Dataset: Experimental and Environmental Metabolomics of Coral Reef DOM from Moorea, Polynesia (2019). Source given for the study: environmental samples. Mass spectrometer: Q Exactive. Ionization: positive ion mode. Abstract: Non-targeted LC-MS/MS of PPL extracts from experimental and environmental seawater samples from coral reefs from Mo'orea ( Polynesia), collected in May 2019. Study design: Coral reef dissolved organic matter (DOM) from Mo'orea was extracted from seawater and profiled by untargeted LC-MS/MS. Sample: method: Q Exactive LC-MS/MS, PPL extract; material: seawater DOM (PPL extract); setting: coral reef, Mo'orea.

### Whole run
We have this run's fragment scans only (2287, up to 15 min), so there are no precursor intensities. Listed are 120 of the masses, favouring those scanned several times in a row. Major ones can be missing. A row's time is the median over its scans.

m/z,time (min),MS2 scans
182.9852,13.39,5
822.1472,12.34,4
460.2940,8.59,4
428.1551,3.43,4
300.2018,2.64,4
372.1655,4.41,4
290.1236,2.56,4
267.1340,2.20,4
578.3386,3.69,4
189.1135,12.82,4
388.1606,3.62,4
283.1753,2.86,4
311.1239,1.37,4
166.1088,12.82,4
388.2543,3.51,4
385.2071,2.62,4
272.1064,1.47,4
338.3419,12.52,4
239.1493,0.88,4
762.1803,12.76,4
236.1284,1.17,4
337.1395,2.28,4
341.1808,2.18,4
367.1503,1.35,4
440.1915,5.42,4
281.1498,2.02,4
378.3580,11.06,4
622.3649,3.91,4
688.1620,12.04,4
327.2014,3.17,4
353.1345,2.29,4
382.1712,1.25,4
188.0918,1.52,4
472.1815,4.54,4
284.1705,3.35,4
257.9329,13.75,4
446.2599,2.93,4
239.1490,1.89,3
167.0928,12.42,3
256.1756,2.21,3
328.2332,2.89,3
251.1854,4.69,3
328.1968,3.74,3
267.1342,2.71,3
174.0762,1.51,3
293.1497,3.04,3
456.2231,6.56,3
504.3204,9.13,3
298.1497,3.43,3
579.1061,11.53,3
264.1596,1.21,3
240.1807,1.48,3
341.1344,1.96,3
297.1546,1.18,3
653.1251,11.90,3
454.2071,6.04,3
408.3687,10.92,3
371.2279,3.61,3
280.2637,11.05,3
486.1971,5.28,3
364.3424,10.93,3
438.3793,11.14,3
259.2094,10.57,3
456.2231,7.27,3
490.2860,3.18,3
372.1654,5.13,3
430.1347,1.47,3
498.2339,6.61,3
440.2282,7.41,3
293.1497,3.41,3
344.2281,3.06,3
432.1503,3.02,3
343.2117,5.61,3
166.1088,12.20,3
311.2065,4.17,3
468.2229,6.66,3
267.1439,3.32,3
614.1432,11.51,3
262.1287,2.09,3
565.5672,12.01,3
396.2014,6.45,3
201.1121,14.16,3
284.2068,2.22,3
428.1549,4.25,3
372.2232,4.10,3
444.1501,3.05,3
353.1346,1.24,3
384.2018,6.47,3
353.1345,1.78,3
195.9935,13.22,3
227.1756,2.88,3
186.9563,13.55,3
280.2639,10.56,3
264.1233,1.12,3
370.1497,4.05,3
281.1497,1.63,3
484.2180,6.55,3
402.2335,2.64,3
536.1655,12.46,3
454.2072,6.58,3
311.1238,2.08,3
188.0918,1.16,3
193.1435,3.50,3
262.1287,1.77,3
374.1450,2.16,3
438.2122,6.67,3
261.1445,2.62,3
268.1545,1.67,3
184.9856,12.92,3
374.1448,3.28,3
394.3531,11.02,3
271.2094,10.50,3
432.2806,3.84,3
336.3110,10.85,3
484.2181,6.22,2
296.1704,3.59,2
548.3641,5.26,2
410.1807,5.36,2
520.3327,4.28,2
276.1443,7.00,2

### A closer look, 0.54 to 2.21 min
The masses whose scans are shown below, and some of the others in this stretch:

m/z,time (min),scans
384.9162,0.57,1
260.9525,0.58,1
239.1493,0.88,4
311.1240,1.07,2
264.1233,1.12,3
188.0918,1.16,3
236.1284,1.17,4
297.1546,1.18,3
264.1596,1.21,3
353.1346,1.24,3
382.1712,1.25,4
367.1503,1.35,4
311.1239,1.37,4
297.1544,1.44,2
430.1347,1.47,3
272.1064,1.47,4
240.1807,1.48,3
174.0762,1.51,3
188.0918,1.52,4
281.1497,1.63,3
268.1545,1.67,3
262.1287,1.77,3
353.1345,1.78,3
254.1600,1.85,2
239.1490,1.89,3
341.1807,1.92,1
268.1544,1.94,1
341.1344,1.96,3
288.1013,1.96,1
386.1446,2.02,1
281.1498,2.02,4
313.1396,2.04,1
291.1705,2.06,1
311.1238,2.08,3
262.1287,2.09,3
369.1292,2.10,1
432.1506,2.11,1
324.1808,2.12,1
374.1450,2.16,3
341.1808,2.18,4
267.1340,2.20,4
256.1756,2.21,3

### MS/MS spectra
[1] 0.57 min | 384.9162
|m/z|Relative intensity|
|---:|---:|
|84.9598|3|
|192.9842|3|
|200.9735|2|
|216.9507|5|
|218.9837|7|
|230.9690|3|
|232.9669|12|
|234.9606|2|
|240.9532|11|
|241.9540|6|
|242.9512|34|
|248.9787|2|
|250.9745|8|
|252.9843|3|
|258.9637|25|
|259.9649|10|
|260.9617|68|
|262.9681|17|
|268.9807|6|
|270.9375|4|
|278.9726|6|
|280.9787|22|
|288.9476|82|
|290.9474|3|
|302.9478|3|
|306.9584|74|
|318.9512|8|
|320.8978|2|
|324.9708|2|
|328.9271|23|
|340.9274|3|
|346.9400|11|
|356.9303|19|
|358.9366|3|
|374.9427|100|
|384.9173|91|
Likely inorganic or metal-containing ion. Estimated probability 0.65.

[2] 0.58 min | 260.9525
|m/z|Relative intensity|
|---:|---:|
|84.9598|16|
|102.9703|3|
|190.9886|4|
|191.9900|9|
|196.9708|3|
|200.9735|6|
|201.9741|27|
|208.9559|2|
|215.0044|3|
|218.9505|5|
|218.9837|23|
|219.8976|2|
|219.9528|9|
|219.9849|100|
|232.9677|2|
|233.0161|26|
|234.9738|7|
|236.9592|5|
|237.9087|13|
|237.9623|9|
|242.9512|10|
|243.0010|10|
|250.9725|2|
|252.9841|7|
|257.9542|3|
Likely inorganic or metal-containing ion. Estimated probability 0.80.

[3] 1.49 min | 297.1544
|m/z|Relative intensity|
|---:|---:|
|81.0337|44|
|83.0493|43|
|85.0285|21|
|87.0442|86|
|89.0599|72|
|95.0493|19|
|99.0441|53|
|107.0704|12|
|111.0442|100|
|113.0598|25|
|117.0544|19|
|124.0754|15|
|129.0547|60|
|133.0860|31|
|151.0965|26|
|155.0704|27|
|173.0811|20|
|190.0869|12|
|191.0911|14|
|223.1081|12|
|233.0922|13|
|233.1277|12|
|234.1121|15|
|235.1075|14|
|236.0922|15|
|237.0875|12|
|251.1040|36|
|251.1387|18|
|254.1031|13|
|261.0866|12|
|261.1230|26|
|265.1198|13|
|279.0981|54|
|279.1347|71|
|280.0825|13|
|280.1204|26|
Mass differences fit C6H10O4 to 151.0965. By mass alone: 133.0860 C6H13O3+, 124.0754 C7H10NO+, 117.0544 C5H9O3+, 107.0704 C4H11O3+, 95.0493 C6H7O+, 89.0599 C4H9O2+, 87.0442 C4H7O2+, 85.0285 C4H5O2+, 83.0493 C5H7O+, 81.0337 C5H5O+.

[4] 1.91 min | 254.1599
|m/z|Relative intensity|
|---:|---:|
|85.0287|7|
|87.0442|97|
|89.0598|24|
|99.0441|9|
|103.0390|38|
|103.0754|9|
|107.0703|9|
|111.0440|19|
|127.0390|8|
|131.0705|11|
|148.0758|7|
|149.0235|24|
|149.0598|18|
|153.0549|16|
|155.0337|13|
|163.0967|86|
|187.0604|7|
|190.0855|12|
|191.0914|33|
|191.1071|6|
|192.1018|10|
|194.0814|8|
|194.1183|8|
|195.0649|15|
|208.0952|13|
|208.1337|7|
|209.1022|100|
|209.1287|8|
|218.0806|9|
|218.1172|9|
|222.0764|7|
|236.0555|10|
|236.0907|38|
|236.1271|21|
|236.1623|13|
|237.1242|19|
C10H24NO6+; most likely C10H20O6 as [M+NH4]+. No structure assigned. Estimated probability 0.76.
Peak formulas, by exact mass: 209.1022 C8H17O6+ loss of C2H7N; 191.0914 C8H15O5+; 163.0967 C7H15O4+ loss of C3H9NO2; 131.0705 C6H11O3+; 127.0390 C6H7O3+; 111.0440 C6H7O2+; 107.0703 C4H11O3+; 103.0754 C5H11O2+; 103.0390 C4H7O3+; 99.0441 C5H7O2+; 89.0598 C4H9O2+; 87.0442 C4H7O2+; 85.0287 C4H5O2+

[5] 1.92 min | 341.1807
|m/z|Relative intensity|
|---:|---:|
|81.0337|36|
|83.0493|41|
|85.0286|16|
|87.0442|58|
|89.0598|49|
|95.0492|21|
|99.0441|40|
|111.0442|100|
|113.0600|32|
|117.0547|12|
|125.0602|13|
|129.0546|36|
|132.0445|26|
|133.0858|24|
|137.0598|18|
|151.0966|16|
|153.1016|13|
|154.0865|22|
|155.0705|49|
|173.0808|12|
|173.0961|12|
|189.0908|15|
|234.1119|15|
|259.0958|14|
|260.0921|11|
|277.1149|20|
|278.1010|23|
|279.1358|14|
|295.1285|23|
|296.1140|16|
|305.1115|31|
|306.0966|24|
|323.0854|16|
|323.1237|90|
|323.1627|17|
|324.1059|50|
By mass alone: 154.0865 C8H12NO2+, 151.0966 C6H15O4+, 133.0858 C6H13O3+, 129.0546 C6H9O3+, 125.0602 C7H9O2+, 117.0547 C5H9O3+, 113.0600 C6H9O2+, 111.0442 C6H7O2+, 99.0441 C5H7O2+, 95.0492 C6H7O+, 89.0598 C4H9O2+, 87.0442 C4H7O2+, 85.0286 C4H5O2+, 83.0493 C5H7O+, 81.0337 C5H5O+.

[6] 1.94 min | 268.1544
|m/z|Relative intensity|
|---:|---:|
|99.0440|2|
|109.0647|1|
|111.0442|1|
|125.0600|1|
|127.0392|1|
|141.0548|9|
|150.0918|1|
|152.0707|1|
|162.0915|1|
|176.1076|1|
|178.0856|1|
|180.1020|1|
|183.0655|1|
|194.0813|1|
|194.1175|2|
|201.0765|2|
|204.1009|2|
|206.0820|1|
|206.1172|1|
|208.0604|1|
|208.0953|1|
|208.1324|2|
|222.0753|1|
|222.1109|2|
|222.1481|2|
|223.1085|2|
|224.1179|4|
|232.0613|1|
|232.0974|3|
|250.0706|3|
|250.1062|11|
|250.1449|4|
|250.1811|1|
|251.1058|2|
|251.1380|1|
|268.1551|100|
C14H22NO4+; most likely C14H21NO4 as [M+H]+. No structure assigned.

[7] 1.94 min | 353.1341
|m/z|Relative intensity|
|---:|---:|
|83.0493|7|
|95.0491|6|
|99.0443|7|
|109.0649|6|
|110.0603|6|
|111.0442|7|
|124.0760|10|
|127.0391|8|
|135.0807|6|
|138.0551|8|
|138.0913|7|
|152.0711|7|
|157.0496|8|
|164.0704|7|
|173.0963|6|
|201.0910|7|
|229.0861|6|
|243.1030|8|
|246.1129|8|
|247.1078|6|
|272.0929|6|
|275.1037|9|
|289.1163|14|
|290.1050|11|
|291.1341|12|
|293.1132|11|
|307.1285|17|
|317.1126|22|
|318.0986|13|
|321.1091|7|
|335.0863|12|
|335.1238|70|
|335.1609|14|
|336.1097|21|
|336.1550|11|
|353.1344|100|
Best ion formula, uncertain: C16H21N2O7+. Estimated probability 0.60.
Peak formulas, by exact mass: 353.1344 C16H21N2O7+ precursor; 335.1238 C16H19N2O6+ loss of H2O; 321.1091 C15H17N2O6+ loss of CH4O; 318.0986 C16H16NO6+ loss of H2O + NH3; 317.1126 C16H17N2O5+ loss of 2 H2O; 307.1285 C15H19N2O5+ loss of CH2O2; 293.1132 C14H17N2O5+ loss of C2H4O2; 291.1341 C15H19N2O4+ loss of CH2O3; 289.1163 C12H19NO7+•; 275.1037 C14H15N2O4+ loss of C2H6O3; 272.0929 C15H14NO4+; 247.1078 C13H15N2O3+; 246.1129 C14H16NO3+; 229.0861 C14H13O3+; 201.0910 C13H13O2+; 173.0963 C12H13O+; 164.0704 C9H10NO2+; 157.0496 C7H9O4+; 152.0711 C8H10NO2+; 138.0913 C8H12NO+; 138.0551 C7H8NO2+; 135.0807 C9H11O+; 127.0391 C6H7O3+; 124.0760 C7H10NO+; 111.0442 C6H7O2+; 110.0603 C6H8NO+; 109.0649 C7H9O+; 99.0443 C5H7O2+; 95.0491 C6H7O+; 83.0493 C5H7O+

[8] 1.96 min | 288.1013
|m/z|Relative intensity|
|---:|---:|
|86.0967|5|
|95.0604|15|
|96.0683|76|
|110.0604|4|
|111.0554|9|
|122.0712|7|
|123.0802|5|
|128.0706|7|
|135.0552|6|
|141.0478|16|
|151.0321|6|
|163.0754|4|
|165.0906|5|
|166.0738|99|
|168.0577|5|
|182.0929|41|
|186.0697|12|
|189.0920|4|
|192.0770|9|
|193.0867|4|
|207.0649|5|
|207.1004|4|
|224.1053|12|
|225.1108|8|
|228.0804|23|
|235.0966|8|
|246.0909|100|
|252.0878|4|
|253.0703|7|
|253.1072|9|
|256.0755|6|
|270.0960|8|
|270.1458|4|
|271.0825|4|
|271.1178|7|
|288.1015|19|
C11H18N3O4S+; most likely C11H17N3O4S as [M+H]+. No structure assigned. Estimated probability 0.87. Class: Carboxylic acids and derivatives.
Peak formulas, by exact mass: 288.1015 C11H18N3O4S+ precursor; 256.0755 C10H14N3O3S+ loss of CH4O; 246.0909 C9H16N3O3S+ loss of C2H2O; 228.0804 C9H14N3O2S+ loss of C2H4O2; 192.0770 C9H10N3O2+; 186.0697 C7H12N3OS+; 182.0929 C8H12N3O2+; 166.0738 C8H10N2O2+•; 165.0906 C10H13O2+; 163.0754 C10H11O2+; 151.0321 C7H7N2S+; 141.0478 C6H9N2S+; 135.0552 C7H7N2O+; 128.0706 C6H10NO2+; 123.0802 C8H11O+; 122.0712 C6H8N3+; 111.0554 C5H7N2O+; 95.0604 C5H7N2+; 86.0967 C5H12N+

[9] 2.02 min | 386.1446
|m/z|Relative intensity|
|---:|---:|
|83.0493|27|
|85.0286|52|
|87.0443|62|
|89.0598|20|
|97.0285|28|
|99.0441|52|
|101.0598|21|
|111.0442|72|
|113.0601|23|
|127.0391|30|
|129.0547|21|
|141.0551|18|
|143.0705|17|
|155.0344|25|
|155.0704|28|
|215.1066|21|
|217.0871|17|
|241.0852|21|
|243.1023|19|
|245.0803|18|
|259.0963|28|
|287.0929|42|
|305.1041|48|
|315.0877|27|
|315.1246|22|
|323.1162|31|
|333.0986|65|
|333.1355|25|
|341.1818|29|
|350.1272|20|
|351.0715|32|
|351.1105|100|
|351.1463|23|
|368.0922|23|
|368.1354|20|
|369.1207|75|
Composition C17H24NO9+; not identified further. Estimated probability 1.00.
Peak formulas, by exact mass: 368.1354 C17H22NO8+ loss of H2O; 315.0877 C17H15O6+; 259.0963 C15H15O4+; 245.0803 C14H13O4+; 243.1023 C15H15O3+; 241.0852 C15H13O3+; 217.0871 C13H13O3+; 215.1066 C14H15O2+; 155.0704 C8H11O3+; 155.0344 C7H7O4+; 143.0705 C7H11O3+; 141.0551 C7H9O3+; 129.0547 C6H9O3+; 127.0391 C6H7O3+; 113.0601 C6H9O2+; 111.0442 C6H7O2+; 101.0598 C5H9O2+; 99.0441 C5H7O2+; 97.0285 C5H5O2+; 89.0598 C4H9O2+; 87.0443 C4H7O2+; 85.0286 C4H5O2+; 83.0493 C5H7O+

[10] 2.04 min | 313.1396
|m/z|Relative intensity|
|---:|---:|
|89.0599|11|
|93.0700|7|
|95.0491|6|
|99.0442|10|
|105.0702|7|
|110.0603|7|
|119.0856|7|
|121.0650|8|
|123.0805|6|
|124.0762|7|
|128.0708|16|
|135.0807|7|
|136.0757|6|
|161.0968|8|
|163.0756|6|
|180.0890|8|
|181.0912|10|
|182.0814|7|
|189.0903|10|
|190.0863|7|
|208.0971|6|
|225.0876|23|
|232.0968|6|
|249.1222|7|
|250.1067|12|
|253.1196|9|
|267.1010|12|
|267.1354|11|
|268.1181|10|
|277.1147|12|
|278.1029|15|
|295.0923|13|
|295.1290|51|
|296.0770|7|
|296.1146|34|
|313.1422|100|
Mass differences fit H2O to 295.1290, H2O + NH3 to 278.1029, CH3NO to 268.1181, C2H4O2 to 253.1196. By mass alone: 136.0757 C8H10NO+, 135.0807 C9H11O+, 128.0708 C6H10NO2+, 124.0762 C7H10NO+, 123.0805 C8H11O+, 121.0650 C8H9O+, 119.0856 C9H11+, 110.0603 C6H8NO+, 105.0702 C8H9+, 99.0442 C5H7O2+, 95.0491 C6H7O+, 93.0700 C7H9+, 89.0599 C4H9O2+.

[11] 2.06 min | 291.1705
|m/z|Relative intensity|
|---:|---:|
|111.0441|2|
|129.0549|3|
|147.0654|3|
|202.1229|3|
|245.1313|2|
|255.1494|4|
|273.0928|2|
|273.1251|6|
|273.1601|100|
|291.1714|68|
[M+H]+ of C16H22N2O3; a weak lead is Procaterol, CCC(NC(C)C)C(O)c1ccc(O)c2nc(O)ccc12 or something close to it. Estimated probability 0.61.
Structure candidates for C16H22N2O3 [M+H]+, most likely first: Procaterol, CCC(NC(C)C)C(O)c1ccc(O)c2nc(O)ccc12, p=0.38; CC1CC23NC4CCN2C(=O)CCC32C(CC(=O)C42)C1O (in silico), p=0.03; something else, p=0.59
Peak formulas, by exact mass: 291.1714 C16H23N2O3+ precursor; 273.1601 C16H21N2O2+ loss of H2O

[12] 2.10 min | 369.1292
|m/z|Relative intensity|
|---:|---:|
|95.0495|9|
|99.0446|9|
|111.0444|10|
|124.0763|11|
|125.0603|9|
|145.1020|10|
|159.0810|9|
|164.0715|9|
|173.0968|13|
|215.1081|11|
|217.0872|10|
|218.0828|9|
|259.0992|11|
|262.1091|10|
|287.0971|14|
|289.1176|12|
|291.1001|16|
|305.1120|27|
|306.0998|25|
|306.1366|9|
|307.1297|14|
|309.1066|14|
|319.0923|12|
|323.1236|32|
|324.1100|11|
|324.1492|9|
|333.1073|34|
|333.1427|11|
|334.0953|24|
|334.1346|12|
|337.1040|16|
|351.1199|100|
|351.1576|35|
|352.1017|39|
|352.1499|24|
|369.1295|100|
Composition C16H21N2O8+; not identified further. A better scan would help confirm this. Estimated probability 0.92.
Peak formulas, by exact mass: 369.1295 C16H21N2O8+ precursor; 352.1017 C16H18NO8+ loss of NH3; 351.1199 C16H19N2O7+ loss of H2O; 337.1040 C15H17N2O7+ loss of CH4O; 333.1073 C16H17N2O6+ loss of 2 H2O; 323.1236 C15H19N2O6+ loss of CH2O2; 319.0923 C15H15N2O6+; 307.1297 C15H19N2O5+ loss of CH2O3; 305.1120 C12H19NO8+•; 289.1176 C15H17N2O4+ loss of CH4O4; 173.0968 C12H13O+; 164.0715 C9H10NO2+; 159.0810 C11H11O+; 145.1020 C11H13+; 125.0603 C7H9O2+; 124.0763 C7H10NO+; 111.0444 C6H7O2+; 99.0446 C5H7O2+; 95.0495 C6H7O+

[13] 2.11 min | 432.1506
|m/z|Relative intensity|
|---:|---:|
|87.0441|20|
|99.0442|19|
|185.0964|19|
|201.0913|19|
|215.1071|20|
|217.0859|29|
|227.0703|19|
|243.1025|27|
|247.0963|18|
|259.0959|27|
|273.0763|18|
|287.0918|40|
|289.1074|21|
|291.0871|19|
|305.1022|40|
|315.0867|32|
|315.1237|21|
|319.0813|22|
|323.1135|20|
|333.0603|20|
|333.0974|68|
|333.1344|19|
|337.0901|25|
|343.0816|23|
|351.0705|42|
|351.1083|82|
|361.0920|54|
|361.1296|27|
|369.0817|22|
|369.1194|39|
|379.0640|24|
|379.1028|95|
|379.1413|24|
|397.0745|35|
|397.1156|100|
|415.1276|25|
C18H26NO11+; most likely C18H22O11 as [M+NH4]+. No structure assigned. Estimated probability 0.95.
Peak formulas, by exact mass: 379.1028 C18H19O9+ loss of 2 H2O + NH3; 369.1194 C17H21O9+ loss of CH5NO2; 369.0817 C16H17O10+; 361.0920 C18H17O8+; 351.1083 C17H19O8+; 351.0705 C16H15O9+; 343.0816 C18H15O7+; 333.0974 C17H17O7+; 333.0603 C16H13O8+; 323.1135 C16H19O7+; 319.0813 C16H15O7+; 315.0867 C17H15O6+; 305.1022 C16H17O6+; 291.0871 C15H15O6+; 289.1074 C16H17O5+; 287.0918 C16H15O5+; 273.0763 C15H13O5+; 259.0959 C15H15O4+; 247.0963 C14H15O4+; 243.1025 C15H15O3+; 227.0703 C14H11O3+; 217.0859 C13H13O3+; 215.1071 C14H15O2+; 201.0913 C13H13O2+; 185.0964 C13H13O+; 99.0442 C5H7O2+; 87.0441 C4H7O2+

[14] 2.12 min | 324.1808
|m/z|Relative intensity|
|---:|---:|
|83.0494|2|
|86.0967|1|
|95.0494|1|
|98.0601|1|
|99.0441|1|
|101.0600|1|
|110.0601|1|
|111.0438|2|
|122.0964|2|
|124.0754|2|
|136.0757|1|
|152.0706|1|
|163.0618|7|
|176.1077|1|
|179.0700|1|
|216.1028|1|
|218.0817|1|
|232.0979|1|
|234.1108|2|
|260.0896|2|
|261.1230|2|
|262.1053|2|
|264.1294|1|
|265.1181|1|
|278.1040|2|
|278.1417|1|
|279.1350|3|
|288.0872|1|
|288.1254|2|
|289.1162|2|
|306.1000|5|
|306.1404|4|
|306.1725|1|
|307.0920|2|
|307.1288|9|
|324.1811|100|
Best ion formula, uncertain: C17H26NO5+. A better scan would help confirm this.

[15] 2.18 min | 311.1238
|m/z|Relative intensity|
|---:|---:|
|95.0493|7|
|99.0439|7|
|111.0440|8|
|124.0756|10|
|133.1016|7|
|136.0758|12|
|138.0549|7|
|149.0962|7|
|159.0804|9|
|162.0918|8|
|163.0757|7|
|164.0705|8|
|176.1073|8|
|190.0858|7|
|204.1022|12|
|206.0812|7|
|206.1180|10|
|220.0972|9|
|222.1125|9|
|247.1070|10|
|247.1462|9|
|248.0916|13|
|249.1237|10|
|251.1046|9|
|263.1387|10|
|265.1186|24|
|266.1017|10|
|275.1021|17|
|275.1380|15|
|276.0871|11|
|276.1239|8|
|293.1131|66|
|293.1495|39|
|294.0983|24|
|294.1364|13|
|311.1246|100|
C14H19N2O6+; most likely C14H18N2O6 as [M+H]+. No structure assigned. Estimated probability 0.85.
Peak formulas, by exact mass: 311.1246 C14H19N2O6+ precursor; 294.0983 C14H16NO6+ loss of NH3; 293.1131 C14H17N2O5+ loss of H2O; 276.0871 C14H14NO5+ loss of H2O + NH3; 275.1021 C14H15N2O4+ loss of 2 H2O; 266.1017 C13H16NO5+ loss of CH3NO; 265.1186 C13H17N2O4+ loss of CH2O2; 249.1237 C13H17N2O3+ loss of CH2O3; 248.0916 C13H14NO4+ loss of CH5NO2; 247.1070 C13H15N2O3+ loss of CH2O2 + H2O; 222.1125 C12H16NO3+ loss of C2H3NO3; 220.0972 C12H14NO3+ loss of C2H5NO3; 206.1180 C12H16NO2+; 206.0812 C11H12NO3+; 204.1022 C12H14NO2+; 190.0858 C11H12NO2+; 176.1073 C11H14NO+; 164.0705 C9H10NO2+; 163.0757 C10H11O2+; 162.0918 C10H12NO+; 159.0804 C11H11O+; 149.0962 C10H13O+; 138.0549 C7H8NO2+; 136.0758 C8H10NO+; 133.1016 C10H13+; 124.0756 C7H10NO+; 111.0440 C6H7O2+; 99.0439 C5H7O2+; 95.0493 C6H7O+

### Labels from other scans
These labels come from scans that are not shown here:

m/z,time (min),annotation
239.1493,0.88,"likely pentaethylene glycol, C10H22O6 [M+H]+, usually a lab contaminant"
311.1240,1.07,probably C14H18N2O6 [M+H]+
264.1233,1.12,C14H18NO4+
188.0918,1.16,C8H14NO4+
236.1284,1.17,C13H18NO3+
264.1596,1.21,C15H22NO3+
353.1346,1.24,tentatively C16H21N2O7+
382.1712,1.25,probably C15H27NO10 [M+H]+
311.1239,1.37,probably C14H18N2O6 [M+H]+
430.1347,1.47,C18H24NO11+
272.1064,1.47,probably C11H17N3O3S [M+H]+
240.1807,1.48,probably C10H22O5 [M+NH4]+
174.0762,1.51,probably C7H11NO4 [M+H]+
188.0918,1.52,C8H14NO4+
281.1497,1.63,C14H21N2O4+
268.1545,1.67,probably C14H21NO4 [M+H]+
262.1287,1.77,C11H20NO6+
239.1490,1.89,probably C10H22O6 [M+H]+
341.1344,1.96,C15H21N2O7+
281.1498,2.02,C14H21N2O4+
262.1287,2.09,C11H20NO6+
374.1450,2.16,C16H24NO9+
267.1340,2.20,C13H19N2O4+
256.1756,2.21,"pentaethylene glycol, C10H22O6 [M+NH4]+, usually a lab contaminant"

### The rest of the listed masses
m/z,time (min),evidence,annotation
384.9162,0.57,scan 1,probably an inorganic or metal-containing ion
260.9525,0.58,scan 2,probably an inorganic or metal-containing ion
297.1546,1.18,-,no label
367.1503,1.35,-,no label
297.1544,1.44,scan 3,no label
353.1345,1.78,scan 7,tentatively C16H21N2O7+
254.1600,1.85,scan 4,probably C10H20O6 [M+NH4]+
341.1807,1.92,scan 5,no label
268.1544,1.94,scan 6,probably C14H21NO4 [M+H]+
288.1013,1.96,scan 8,probably C11H17N3O4S [M+H]+
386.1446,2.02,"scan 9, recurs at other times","C17H24NO9+ (perhaps background, or a peak's tail)"
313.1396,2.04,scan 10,no label
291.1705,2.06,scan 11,"tentatively Procaterol or an isomer, C16H22N2O3 [M+H]+"
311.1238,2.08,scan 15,probably C14H18N2O6 [M+H]+
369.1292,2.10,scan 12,probably C16H21N2O8+
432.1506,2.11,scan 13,probably C18H22O11 [M+NH4]+
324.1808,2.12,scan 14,tentatively C17H26NO5+
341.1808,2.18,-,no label